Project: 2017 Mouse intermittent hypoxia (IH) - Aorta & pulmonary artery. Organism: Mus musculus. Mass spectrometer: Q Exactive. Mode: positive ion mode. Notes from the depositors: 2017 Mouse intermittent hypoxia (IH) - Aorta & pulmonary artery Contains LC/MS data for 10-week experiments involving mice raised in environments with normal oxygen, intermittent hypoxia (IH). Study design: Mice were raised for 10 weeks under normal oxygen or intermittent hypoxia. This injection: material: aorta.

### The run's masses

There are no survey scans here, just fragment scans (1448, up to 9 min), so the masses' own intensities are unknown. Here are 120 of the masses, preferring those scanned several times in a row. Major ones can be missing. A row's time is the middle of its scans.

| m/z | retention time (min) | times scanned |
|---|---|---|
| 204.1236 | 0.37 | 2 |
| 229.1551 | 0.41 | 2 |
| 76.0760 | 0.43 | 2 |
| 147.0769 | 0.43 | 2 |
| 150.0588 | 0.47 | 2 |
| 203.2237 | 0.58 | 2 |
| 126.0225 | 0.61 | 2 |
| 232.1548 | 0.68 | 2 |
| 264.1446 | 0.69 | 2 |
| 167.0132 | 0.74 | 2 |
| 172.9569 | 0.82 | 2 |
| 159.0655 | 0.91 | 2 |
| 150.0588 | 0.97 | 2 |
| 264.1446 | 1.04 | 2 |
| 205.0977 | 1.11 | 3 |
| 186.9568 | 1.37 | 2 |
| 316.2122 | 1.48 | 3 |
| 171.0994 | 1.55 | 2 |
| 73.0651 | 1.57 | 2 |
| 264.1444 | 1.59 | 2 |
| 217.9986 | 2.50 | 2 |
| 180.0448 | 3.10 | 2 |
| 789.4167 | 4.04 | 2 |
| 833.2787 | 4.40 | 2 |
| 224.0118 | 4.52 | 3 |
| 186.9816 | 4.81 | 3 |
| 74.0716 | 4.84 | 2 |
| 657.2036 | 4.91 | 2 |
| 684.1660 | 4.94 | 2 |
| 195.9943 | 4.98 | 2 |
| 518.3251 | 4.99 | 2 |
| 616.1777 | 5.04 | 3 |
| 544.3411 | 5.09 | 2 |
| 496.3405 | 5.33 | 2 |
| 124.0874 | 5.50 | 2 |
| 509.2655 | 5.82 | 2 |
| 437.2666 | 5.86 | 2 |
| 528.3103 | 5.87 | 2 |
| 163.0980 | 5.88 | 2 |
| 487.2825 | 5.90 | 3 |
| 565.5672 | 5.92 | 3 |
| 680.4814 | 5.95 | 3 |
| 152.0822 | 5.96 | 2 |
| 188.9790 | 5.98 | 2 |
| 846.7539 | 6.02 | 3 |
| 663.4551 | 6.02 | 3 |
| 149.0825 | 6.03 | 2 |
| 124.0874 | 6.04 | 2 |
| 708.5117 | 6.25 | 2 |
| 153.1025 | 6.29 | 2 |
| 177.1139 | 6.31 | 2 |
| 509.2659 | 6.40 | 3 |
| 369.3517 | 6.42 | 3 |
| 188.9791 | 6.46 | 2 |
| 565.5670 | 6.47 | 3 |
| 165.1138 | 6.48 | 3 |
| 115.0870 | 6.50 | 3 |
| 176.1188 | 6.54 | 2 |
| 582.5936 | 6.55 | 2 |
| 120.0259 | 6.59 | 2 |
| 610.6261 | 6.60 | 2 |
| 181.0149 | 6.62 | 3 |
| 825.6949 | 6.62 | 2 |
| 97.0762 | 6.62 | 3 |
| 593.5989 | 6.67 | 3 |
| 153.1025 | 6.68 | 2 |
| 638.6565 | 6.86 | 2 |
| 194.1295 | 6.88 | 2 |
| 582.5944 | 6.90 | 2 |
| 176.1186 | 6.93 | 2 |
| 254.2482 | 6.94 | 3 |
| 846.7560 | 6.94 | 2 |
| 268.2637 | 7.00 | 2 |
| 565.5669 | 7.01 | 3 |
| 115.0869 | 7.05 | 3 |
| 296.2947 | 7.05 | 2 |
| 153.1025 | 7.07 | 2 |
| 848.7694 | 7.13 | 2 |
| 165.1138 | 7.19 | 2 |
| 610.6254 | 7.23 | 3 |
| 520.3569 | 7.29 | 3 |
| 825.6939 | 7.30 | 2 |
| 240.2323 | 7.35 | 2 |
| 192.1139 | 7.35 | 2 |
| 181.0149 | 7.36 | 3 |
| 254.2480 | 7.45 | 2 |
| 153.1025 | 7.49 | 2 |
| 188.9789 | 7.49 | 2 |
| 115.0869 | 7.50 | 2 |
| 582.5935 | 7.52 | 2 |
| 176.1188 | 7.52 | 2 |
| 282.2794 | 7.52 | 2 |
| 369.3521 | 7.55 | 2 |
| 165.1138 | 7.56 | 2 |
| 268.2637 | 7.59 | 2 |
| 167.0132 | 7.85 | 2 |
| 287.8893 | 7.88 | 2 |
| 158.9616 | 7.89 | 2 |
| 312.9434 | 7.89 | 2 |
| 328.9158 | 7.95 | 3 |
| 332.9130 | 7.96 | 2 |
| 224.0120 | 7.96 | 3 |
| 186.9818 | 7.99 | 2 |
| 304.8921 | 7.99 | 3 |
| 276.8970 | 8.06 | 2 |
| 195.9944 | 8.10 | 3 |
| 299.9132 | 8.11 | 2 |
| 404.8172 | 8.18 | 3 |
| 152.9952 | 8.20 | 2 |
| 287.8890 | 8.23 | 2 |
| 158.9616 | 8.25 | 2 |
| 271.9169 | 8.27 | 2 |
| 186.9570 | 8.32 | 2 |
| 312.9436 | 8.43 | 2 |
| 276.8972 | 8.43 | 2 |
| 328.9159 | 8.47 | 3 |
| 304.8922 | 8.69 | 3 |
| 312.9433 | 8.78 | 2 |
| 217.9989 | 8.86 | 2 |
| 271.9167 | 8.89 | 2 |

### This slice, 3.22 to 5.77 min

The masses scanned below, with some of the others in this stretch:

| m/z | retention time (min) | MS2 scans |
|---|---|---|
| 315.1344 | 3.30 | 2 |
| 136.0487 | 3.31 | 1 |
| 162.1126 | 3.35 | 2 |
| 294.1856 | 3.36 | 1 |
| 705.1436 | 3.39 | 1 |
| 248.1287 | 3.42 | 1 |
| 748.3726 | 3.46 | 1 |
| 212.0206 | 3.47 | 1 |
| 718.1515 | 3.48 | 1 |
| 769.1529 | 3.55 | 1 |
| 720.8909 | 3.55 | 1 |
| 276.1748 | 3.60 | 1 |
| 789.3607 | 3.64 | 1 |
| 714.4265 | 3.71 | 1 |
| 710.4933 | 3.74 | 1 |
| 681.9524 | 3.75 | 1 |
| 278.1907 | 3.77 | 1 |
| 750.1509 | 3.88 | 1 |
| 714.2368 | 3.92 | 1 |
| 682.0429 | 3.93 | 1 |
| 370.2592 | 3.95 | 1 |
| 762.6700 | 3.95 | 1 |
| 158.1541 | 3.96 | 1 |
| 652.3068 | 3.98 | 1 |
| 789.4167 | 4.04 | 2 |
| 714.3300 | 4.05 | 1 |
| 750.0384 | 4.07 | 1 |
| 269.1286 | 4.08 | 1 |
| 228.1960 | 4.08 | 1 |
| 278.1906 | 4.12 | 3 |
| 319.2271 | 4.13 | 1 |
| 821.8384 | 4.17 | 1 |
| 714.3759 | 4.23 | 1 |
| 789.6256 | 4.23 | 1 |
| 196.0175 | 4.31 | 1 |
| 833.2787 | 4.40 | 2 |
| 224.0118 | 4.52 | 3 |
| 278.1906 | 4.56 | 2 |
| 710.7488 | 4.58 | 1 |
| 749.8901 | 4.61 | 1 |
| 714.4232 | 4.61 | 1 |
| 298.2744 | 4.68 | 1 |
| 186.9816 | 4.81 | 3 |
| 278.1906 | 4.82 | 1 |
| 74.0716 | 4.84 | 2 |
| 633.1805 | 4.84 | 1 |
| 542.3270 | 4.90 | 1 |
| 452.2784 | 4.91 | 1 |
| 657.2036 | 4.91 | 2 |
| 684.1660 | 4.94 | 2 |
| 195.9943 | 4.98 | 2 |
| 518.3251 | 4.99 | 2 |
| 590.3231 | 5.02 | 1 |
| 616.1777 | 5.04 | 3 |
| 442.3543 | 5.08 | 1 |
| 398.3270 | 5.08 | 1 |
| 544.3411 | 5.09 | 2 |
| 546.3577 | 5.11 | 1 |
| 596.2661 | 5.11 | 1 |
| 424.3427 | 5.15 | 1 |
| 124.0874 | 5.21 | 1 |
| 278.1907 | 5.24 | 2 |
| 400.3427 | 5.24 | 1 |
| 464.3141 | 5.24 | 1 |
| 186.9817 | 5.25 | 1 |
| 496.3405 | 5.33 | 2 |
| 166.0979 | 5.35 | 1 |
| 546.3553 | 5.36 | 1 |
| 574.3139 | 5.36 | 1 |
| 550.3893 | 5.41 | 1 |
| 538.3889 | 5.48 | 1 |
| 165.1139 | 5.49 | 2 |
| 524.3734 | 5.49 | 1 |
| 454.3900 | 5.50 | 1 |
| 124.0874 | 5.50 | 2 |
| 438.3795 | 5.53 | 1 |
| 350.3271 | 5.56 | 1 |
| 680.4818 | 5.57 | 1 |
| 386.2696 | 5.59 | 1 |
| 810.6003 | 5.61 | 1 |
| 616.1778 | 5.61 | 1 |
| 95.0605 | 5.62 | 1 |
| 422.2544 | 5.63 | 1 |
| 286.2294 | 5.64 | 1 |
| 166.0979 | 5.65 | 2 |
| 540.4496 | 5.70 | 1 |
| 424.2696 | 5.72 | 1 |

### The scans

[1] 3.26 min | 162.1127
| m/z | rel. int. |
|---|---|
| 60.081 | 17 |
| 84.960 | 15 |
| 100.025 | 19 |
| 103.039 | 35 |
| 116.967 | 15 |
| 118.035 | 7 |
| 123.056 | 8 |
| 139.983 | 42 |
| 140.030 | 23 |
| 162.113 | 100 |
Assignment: Mass differences fit C3H9N to 103.039. Fragments with one fitting formula: 103.039 C4H7O3+, 60.081 C3H10N+.

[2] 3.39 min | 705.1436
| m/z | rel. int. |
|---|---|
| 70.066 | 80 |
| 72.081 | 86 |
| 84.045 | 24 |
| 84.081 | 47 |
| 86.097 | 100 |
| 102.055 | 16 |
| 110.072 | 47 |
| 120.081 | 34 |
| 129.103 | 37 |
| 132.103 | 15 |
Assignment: Fragments with one fitting formula: 132.103 C6H14NO2+, 129.103 C6H13N2O+, 120.081 C8H10N+, 102.055 C4H8NO2+, 86.097 C5H12N+, 84.081 C5H10N+, 84.045 C4H6NO+, 72.081 C4H10N+, 70.066 C4H8N+.

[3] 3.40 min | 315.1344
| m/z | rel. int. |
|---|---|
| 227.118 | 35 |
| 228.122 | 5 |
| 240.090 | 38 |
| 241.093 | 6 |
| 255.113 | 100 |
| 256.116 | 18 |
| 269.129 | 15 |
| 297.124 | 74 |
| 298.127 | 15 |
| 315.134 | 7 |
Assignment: C17H19N2O4+; most likely C17H18N2O4 as [M+H]+. No structure assigned.
Annotated peaks: 227.118: C14H15N2O+ (C3H4O3 lost); 240.090: C14H12N2O2+•; 255.113: C15H15N2O2+ (C2H4O2 lost); 269.129: C16H17N2O2+ (CH2O2 lost); 297.124: C17H17N2O3+ (H2O lost); 315.134: C17H19N2O4+ precursor

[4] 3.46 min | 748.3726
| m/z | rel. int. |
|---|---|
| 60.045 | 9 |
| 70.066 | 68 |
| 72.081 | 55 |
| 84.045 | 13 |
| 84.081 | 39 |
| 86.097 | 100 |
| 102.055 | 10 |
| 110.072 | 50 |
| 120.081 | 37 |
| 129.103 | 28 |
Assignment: Fragments with one fitting formula: 129.103 C6H13N2O+, 120.081 C8H10N+, 102.055 C4H8NO2+, 86.097 C5H12N+, 84.081 C5H10N+, 84.045 C4H6NO+, 72.081 C4H10N+, 70.066 C4H8N+, 60.045 C2H6NO+.

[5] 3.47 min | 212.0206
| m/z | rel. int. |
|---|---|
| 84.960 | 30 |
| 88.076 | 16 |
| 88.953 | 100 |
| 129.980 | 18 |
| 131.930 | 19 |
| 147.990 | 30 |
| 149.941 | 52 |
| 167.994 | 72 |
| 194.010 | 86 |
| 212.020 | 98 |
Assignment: Tentative composition C9H10NOS2+.

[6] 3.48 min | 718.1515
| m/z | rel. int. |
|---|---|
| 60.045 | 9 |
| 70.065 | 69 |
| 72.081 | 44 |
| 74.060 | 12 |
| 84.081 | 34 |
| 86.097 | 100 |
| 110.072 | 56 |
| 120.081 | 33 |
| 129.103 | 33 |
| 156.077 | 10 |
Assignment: Fragments with one fitting formula: 129.103 C6H13N2O+, 120.081 C8H10N+, 86.097 C5H12N+, 84.081 C5H10N+, 74.060 C3H8NO+, 72.081 C4H10N+, 70.065 C4H8N+, 60.045 C2H6NO+.

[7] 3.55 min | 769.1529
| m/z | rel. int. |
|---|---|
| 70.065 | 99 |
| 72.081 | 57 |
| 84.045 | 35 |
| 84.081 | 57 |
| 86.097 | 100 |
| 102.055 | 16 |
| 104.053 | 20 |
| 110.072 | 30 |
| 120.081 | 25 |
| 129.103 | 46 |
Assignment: Fragments with one fitting formula: 129.103 C6H13N2O+, 120.081 C8H10N+, 102.055 C4H8NO2+, 86.097 C5H12N+, 84.081 C5H10N+, 84.045 C4H6NO+, 72.081 C4H10N+, 70.065 C4H8N+.

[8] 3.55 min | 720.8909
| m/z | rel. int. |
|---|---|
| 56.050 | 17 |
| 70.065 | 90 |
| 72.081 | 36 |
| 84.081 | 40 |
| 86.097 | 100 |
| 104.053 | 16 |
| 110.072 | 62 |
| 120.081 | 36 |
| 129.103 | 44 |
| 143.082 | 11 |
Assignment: Fragments with one fitting formula: 143.082 C6H11N2O2+, 129.103 C6H13N2O+, 120.081 C8H10N+, 86.097 C5H12N+, 84.081 C5H10N+, 72.081 C4H10N+, 70.065 C4H8N+, 56.050 C3H6N+.

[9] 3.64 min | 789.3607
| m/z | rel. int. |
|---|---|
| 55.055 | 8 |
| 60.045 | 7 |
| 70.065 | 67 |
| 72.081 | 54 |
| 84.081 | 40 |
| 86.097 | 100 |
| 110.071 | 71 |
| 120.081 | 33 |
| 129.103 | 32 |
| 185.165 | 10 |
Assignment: Fragments with one fitting formula: 120.081 C8H10N+, 110.071 C5H8N3+, 86.097 C5H12N+, 84.081 C5H10N+, 72.081 C4H10N+, 70.065 C4H8N+, 60.045 C2H6NO+, 55.055 C4H7+.

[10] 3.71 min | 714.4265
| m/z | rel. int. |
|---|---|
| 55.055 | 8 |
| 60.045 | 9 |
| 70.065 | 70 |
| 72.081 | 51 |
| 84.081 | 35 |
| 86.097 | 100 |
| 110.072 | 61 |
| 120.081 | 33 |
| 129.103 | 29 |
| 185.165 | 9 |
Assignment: Fragments with one fitting formula: 129.103 C6H13N2O+, 120.081 C8H10N+, 110.072 C5H8N3+, 86.097 C5H12N+, 84.081 C5H10N+, 72.081 C4H10N+, 70.065 C4H8N+, 60.045 C2H6NO+, 55.055 C4H7+.

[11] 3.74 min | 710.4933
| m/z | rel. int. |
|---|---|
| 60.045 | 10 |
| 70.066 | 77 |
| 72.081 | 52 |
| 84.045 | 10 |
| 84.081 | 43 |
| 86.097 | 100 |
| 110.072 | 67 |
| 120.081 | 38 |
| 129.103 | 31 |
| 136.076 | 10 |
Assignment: Fragments with one fitting formula: 136.076 C8H10NO+, 129.103 C6H13N2O+, 120.081 C8H10N+, 86.097 C5H12N+, 84.081 C5H10N+, 84.045 C4H6NO+, 72.081 C4H10N+, 70.066 C4H8N+, 60.045 C2H6NO+.

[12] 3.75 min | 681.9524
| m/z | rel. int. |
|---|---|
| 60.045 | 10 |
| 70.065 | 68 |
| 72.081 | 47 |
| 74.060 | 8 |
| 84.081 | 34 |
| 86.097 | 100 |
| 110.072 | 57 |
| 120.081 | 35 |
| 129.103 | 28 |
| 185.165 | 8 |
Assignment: Fragments with one fitting formula: 129.103 C6H13N2O+, 120.081 C8H10N+, 86.097 C5H12N+, 84.081 C5H10N+, 74.060 C3H8NO+, 72.081 C4H10N+, 70.065 C4H8N+, 60.045 C2H6NO+.

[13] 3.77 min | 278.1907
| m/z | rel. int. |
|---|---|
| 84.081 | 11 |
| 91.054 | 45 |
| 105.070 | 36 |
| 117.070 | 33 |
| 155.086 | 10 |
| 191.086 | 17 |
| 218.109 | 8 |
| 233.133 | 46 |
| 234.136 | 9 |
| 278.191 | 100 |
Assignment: Putatively Amitriptyline (C20H23N, [M+H]+): CN(C)CCC=C1c2ccccc2CCc2ccccc21. Belongs to Benzenoids > Dibenzocycloheptenes.
Annotated peaks: 84.081: C5H10N+; 91.054: C7H7+ benzyl/tropylium; 105.070: C8H9+; 117.070: C9H9+; 155.086: C12H11+; 191.086: C15H11+ (C5H13N lost); 218.109: C17H14+•; 233.133: C18H17+ (C2H7N lost); 278.191: C20H24N+ precursor

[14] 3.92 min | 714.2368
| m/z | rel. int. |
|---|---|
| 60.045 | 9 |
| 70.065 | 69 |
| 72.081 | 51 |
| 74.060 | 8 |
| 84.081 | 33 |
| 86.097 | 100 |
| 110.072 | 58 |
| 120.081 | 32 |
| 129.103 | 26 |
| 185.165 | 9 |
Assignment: Fragments with one fitting formula: 129.103 C6H13N2O+, 120.081 C8H10N+, 86.097 C5H12N+, 84.081 C5H10N+, 74.060 C3H8NO+, 72.081 C4H10N+, 70.065 C4H8N+, 60.045 C2H6NO+. Ranked ion formulas (unconfirmed): C30H40N3O17+ 0.40.

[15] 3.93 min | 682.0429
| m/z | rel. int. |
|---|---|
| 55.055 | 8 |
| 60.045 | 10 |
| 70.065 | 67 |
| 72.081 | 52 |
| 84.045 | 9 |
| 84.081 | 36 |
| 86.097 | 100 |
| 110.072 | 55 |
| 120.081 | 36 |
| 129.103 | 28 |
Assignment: Fragments with one fitting formula: 129.103 C6H13N2O+, 120.081 C8H10N+, 86.097 C5H12N+, 84.081 C5H10N+, 84.045 C4H6NO+, 72.081 C4H10N+, 70.065 C4H8N+, 60.045 C2H6NO+, 55.055 C4H7+.

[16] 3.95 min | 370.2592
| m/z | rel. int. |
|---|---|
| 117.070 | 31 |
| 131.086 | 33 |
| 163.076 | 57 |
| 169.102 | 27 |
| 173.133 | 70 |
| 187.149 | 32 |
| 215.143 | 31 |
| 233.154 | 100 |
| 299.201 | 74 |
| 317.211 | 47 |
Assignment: The ion is C20H36NO5+.
Annotated peaks: 117.070: C9H9+; 131.086: C10H11+; 163.076: C10H11O2+; 169.102: C13H13+; 173.133: C13H17+; 187.149: C14H19+; 299.201: C20H27O2+; 317.211: C20H29O3+ (2 H2O + NH3 lost)

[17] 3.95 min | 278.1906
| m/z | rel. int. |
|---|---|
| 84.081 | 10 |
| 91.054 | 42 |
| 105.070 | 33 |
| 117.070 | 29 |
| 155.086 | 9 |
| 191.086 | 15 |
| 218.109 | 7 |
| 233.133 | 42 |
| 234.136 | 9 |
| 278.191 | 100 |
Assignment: [M+H]+, C20H23N, CN(C)CCC=C1c2ccccc2CCc2ccccc21, Amitriptyline [level 2]. (Benzenoids > Dibenzocycloheptenes).
Annotated peaks: 84.081: C5H10N+; 91.054: C7H7+ benzyl/tropylium; 105.070: C8H9+; 117.070: C9H9+; 155.086: C12H11+; 191.086: C15H11+ (C5H13N lost); 218.109: C17H14+•; 233.133: C18H17+ (C2H7N lost); 278.191: C20H24N+ precursor

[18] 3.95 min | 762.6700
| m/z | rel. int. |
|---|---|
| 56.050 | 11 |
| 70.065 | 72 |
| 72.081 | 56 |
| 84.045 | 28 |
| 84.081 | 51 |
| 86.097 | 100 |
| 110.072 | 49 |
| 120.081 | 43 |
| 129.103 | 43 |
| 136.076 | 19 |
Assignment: Fragments with one fitting formula: 136.076 C8H10NO+, 129.103 C6H13N2O+, 120.081 C8H10N+, 86.097 C5H12N+, 84.081 C5H10N+, 84.045 C4H6NO+, 72.081 C4H10N+, 70.065 C4H8N+, 56.050 C3H6N+.

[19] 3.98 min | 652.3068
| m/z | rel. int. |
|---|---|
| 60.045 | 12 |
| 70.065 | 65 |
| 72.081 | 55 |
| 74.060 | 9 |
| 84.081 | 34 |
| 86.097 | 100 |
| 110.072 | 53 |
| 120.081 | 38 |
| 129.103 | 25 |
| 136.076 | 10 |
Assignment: Fragments with one fitting formula: 136.076 C8H10NO+, 129.103 C6H13N2O+, 120.081 C8H10N+, 86.097 C5H12N+, 84.081 C5H10N+, 74.060 C3H8NO+, 72.081 C4H10N+, 70.065 C4H8N+, 60.045 C2H6NO+.

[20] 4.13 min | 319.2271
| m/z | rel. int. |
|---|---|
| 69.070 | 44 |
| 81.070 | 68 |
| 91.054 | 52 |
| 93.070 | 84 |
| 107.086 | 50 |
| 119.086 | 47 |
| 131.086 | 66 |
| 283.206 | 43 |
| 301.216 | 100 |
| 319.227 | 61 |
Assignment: The ion is C20H31O3+.
Annotated peaks: 69.070: C5H9+; 81.070: C6H9+; 91.054: C7H7+; 93.070: C7H9+; 107.086: C8H11+; 119.086: C9H11+; 131.086: C10H11+; 283.206: C20H27O+ (2 H2O lost); 301.216: C20H29O2+ (H2O lost); 319.227: C20H31O3+ precursor

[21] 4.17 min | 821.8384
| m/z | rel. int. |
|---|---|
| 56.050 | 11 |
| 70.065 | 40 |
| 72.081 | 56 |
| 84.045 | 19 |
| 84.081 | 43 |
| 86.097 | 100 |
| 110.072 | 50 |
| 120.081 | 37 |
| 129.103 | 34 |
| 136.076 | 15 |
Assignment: Fragments with one fitting formula: 136.076 C8H10NO+, 129.103 C6H13N2O+, 120.081 C8H10N+, 86.097 C5H12N+, 84.081 C5H10N+, 84.045 C4H6NO+, 72.081 C4H10N+, 70.065 C4H8N+, 56.050 C3H6N+.

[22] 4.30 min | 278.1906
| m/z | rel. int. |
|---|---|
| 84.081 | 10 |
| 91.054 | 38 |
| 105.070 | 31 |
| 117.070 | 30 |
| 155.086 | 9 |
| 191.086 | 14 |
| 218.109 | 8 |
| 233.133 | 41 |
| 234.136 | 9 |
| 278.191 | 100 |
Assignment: C20H23N, seen as [M+H]+. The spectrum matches Amitriptyline, CN(C)CCC=C1c2ccccc2CCc2ccccc21 (MSI level 2). Stereochemistry is not determined. Compound class: Benzenoids > Dibenzocycloheptenes.
Annotated peaks: 84.081: C5H10N+; 91.054: C7H7+ benzyl/tropylium; 105.070: C8H9+; 117.070: C9H9+; 155.086: C12H11+; 191.086: C15H11+ (C5H13N lost); 218.109: C17H14+•; 233.133: C18H17+ (C2H7N lost); 278.191: C20H24N+ precursor

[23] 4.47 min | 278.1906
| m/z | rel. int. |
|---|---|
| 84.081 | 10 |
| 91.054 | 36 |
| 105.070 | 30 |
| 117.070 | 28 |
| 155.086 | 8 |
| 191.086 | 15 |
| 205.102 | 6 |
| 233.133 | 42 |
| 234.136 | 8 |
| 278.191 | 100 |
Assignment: C20H23N, seen as [M+H]+. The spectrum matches Amitriptyline, CN(C)CCC=C1c2ccccc2CCc2ccccc21 (MSI level 2). No standard was run, so an isomer is possible.
Annotated peaks: 84.081: C5H10N+; 91.054: C7H7+ benzyl/tropylium; 105.070: C8H9+; 117.070: C9H9+; 155.086: C12H11+; 191.086: C15H11+ (C5H13N lost); 205.102: C16H13+ (piece *C=C1c2ccccc2CCc2ccccc21); 233.133: C18H17+ (C2H7N lost); 278.191: C20H24N+ precursor

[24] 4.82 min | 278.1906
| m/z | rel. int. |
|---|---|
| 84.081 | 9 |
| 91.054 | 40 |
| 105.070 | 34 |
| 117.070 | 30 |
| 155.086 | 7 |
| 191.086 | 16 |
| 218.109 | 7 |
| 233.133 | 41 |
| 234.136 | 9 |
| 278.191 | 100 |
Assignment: The ion is C20H24N+. Likely class: Dibenzocycloheptenes.
Annotated peaks: 84.081: C5H10N+; 91.054: C7H7+; 105.070: C8H9+; 117.070: C9H9+; 155.086: C12H11+; 191.086: C15H11+ (C5H13N lost); 218.109: C17H14+•; 233.133: C18H17+ (C2H7N lost); 278.191: C20H24N+ precursor

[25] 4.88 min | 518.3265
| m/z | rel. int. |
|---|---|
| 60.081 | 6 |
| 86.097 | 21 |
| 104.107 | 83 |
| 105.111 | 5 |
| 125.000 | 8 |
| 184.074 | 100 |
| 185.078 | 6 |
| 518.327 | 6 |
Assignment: LPC 18:3, C26H48NO7P, [M+H]+; lysophosphatidylcholine by its class-specific fragments.
Annotated peaks: 60.081: C3H10N+; 86.097: C5H12N+; 104.107: C5H14NO+; 125.000: C2H6O4P+; 184.074: C5H15NO4P+; 518.327: C26H49NO7P+ precursor

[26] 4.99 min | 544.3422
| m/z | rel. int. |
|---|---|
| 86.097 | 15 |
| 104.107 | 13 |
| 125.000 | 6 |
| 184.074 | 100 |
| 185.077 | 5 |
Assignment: LPC 20:4, C28H50NO7P, [M+H]+; lysophosphatidylcholine by its class-specific fragments.
Annotated peaks: 86.097: C5H12N+; 104.107: C5H14NO+; 125.000: C2H6O4P+; 184.074: C5H15NO4P+

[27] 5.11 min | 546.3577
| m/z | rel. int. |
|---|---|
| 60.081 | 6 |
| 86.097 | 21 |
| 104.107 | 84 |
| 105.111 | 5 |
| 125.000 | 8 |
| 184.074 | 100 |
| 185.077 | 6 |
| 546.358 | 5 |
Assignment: Fragments are those of a lysophosphatidylcholine. Mass fits LPC 20:3, C28H52NO7P, as [M+H]+.
Annotated peaks: 60.081: C3H10N+; 86.097: C5H12N+; 104.107: C5H14NO+; 125.000: C2H6O4P+; 184.074: C5H15NO4P+; 546.358: C28H53NO7P+ precursor

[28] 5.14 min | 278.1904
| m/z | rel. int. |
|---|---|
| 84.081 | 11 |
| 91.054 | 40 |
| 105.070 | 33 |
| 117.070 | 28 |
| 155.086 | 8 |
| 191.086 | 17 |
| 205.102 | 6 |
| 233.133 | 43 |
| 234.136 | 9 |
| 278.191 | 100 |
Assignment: C20H23N, seen as [M+H]+. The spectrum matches Amitriptyline, CN(C)CCC=C1c2ccccc2CCc2ccccc21 (MSI level 2). Compound class: Dibenzocycloheptenes.
Annotated peaks: 84.081: C5H10N+; 91.054: C7H7+ benzyl/tropylium; 105.070: C8H9+; 117.070: C9H9+; 155.086: C12H11+; 191.086: C15H11+ (C5H13N lost); 205.102: C16H13+ (piece *C=C1c2ccccc2CCc2ccccc21); 233.133: C18H17+ (C2H7N lost); 278.191: C20H24N+ precursor

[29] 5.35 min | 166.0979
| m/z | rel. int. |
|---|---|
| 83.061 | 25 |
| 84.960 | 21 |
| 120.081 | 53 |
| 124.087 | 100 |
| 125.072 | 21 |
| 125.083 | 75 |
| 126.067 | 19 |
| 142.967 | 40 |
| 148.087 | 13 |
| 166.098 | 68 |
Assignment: The ion is C8H12N3O+.
Annotated peaks: 83.061: C4H7N2+ (C4H5NO lost); 124.087: C6H10N3+ (C2H2O lost); 125.072: C6H9N2O+ (C2H3N lost); 126.067: C5H8N3O+ (C3H4 lost); 148.087: C8H10N3+ (H2O lost); 166.098: C8H12N3O+ precursor

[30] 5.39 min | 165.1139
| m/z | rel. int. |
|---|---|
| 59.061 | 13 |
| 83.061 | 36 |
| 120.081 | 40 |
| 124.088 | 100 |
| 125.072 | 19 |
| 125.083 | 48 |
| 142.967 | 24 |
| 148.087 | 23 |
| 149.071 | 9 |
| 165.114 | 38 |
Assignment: The ion is C8H13N4+.
Annotated peaks: 59.061: C2H7N2+; 83.061: C4H7N2+ (C4H6N2 lost); 124.088: C6H10N3+ (C2H3N lost); 125.083: C5H9N4+ (C3H4 lost); 148.087: C8H10N3+ (NH3 lost); 165.114: C8H13N4+ precursor

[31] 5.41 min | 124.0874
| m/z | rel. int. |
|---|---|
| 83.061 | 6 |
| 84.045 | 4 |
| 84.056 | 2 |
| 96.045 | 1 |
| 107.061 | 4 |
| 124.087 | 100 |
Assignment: The ion is C6H10N3+. Likely class: Diazines.
Annotated peaks: 83.061: C4H7N2+ (C2H3N lost); 84.056: C3H6N3+ (C3H4 lost); 107.061: C6H7N2+ (NH3 lost); 124.087: C6H10N3+ precursor

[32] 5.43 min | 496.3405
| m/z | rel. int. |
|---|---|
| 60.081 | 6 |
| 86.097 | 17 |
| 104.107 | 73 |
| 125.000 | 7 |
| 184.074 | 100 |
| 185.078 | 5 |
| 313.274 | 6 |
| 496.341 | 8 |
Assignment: Fragments are those of a lysophosphatidylcholine. Mass fits LPC 16:0, C24H50NO7P, as [M+H]+.
Annotated peaks: 60.081: C3H10N+; 86.097: C5H12N+; 104.107: C5H14NO+; 125.000: C2H6O4P+; 184.074: C5H15NO4P+; 313.274: C19H37O3+; 496.341: C24H51NO7P+ precursor

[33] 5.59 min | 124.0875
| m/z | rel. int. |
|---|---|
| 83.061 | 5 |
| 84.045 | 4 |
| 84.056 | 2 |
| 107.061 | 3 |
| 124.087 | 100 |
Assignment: The ion is C6H10N3+. Likely class: Diazines.
Annotated peaks: 83.061: C4H7N2+ (C2H3N lost); 84.056: C3H6N3+ (C3H4 lost); 107.061: C6H7N2+ (NH3 lost); 124.087: C6H10N3+ precursor

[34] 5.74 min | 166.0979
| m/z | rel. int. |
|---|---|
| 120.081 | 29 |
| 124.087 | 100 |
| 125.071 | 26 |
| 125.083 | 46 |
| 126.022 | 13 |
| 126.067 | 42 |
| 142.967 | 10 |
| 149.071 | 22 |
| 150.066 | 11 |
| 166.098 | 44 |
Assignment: The ion is C8H12N3O+.
Annotated peaks: 124.087: C6H10N3+ (C2H2O lost); 125.071: C6H9N2O+ (C2H3N lost); 126.067: C5H8N3O+ (C3H4 lost); 149.071: C8H9N2O+ (NH3 lost); 150.066: C7H8N3O+ (CH4 lost); 166.098: C8H12N3O+ precursor

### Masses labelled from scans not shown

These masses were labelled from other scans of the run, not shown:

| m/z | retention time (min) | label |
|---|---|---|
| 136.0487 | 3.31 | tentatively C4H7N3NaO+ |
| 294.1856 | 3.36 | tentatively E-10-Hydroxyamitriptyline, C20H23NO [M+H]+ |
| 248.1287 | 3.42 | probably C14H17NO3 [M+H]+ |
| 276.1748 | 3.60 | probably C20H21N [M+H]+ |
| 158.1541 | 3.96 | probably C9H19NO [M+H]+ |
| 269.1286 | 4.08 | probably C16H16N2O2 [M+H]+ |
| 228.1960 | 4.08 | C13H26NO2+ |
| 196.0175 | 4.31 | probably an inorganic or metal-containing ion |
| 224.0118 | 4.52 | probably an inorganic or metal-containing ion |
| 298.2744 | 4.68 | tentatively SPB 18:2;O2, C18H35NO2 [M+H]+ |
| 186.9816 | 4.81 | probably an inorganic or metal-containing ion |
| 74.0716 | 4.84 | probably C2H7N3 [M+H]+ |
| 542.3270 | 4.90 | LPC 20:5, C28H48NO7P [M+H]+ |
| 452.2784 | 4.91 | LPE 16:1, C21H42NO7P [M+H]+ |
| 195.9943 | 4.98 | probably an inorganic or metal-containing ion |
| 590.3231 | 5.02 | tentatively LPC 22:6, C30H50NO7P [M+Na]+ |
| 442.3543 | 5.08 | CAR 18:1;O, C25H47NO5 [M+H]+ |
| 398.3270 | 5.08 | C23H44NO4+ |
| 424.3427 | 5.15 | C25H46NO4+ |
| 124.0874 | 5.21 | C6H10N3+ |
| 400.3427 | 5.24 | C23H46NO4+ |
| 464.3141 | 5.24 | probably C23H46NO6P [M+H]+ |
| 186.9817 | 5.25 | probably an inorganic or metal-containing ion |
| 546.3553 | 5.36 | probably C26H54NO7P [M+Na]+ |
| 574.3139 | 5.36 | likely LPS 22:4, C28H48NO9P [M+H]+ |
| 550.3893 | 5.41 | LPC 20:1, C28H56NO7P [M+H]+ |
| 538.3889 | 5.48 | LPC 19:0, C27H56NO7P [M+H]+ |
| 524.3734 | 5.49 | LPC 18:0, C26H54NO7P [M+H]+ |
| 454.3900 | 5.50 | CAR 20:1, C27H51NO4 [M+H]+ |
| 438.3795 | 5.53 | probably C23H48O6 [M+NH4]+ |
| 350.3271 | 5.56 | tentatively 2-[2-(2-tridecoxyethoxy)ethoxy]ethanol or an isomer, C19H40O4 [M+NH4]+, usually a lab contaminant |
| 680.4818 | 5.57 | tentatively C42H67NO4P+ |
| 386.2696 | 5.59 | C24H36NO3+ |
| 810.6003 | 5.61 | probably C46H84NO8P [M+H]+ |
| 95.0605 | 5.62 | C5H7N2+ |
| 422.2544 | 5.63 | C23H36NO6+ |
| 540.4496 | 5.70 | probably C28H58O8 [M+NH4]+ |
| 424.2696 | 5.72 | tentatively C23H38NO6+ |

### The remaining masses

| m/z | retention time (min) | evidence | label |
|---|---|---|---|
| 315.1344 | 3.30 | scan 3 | probably C17H18N2O4 [M+H]+ |
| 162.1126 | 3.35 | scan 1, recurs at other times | unknown (perhaps background, or a peak's tail) |
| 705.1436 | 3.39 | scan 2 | unknown |
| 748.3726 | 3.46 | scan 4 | unknown |
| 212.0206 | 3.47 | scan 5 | tentatively C9H10NOS2+ |
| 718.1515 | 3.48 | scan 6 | unknown |
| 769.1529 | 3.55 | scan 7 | unknown |
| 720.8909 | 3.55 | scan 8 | unknown |
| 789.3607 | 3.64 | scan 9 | unknown |
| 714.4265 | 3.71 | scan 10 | unknown |
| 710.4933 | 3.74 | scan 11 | unknown |
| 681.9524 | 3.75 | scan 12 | unknown |
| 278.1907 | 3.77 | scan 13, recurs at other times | putatively Amitriptyline, C20H23N [M+H]+ (perhaps background, or a peak's tail) |
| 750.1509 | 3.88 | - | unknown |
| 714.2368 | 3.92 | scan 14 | unknown |
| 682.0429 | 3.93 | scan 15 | unknown |
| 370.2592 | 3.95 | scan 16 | C20H36NO5+ |
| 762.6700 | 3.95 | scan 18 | unknown |
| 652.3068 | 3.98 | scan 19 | unknown |
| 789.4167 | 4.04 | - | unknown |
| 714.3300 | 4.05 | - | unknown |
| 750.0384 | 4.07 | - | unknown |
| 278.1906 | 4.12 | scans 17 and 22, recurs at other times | putatively Amitriptyline, C20H23N [M+H]+ (perhaps background, or a peak's tail) |
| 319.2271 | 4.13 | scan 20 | C20H31O3+ |
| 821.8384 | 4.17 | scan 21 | unknown |
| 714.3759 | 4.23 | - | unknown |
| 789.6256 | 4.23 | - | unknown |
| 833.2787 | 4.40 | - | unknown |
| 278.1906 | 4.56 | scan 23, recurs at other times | putatively Amitriptyline, C20H23N [M+H]+ (perhaps background, or a peak's tail) |
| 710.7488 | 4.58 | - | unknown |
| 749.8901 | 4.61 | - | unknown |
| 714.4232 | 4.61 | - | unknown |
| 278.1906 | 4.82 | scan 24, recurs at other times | C20H24N+ (perhaps background, or a peak's tail) |
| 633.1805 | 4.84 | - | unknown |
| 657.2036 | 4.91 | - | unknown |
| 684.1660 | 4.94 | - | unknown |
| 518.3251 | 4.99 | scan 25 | LPC 18:3, C26H48NO7P [M+H]+ |
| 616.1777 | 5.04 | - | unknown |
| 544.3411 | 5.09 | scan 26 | LPC 20:4, C28H50NO7P [M+H]+ |
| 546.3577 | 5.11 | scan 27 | LPC 20:3, C28H52NO7P [M+H]+ |
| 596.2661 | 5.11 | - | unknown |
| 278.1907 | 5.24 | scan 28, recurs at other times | putatively Amitriptyline, C20H23N [M+H]+ (perhaps background, or a peak's tail) |
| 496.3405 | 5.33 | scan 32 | LPC 16:0, C24H50NO7P [M+H]+ |
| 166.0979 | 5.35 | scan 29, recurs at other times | C8H12N3O+ (perhaps background, or a peak's tail) |
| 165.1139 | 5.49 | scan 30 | C8H13N4+ |
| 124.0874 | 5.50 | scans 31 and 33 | C6H10N3+ |
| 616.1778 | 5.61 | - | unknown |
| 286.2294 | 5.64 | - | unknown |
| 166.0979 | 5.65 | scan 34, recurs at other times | C8H12N3O+ (perhaps background, or a peak's tail) |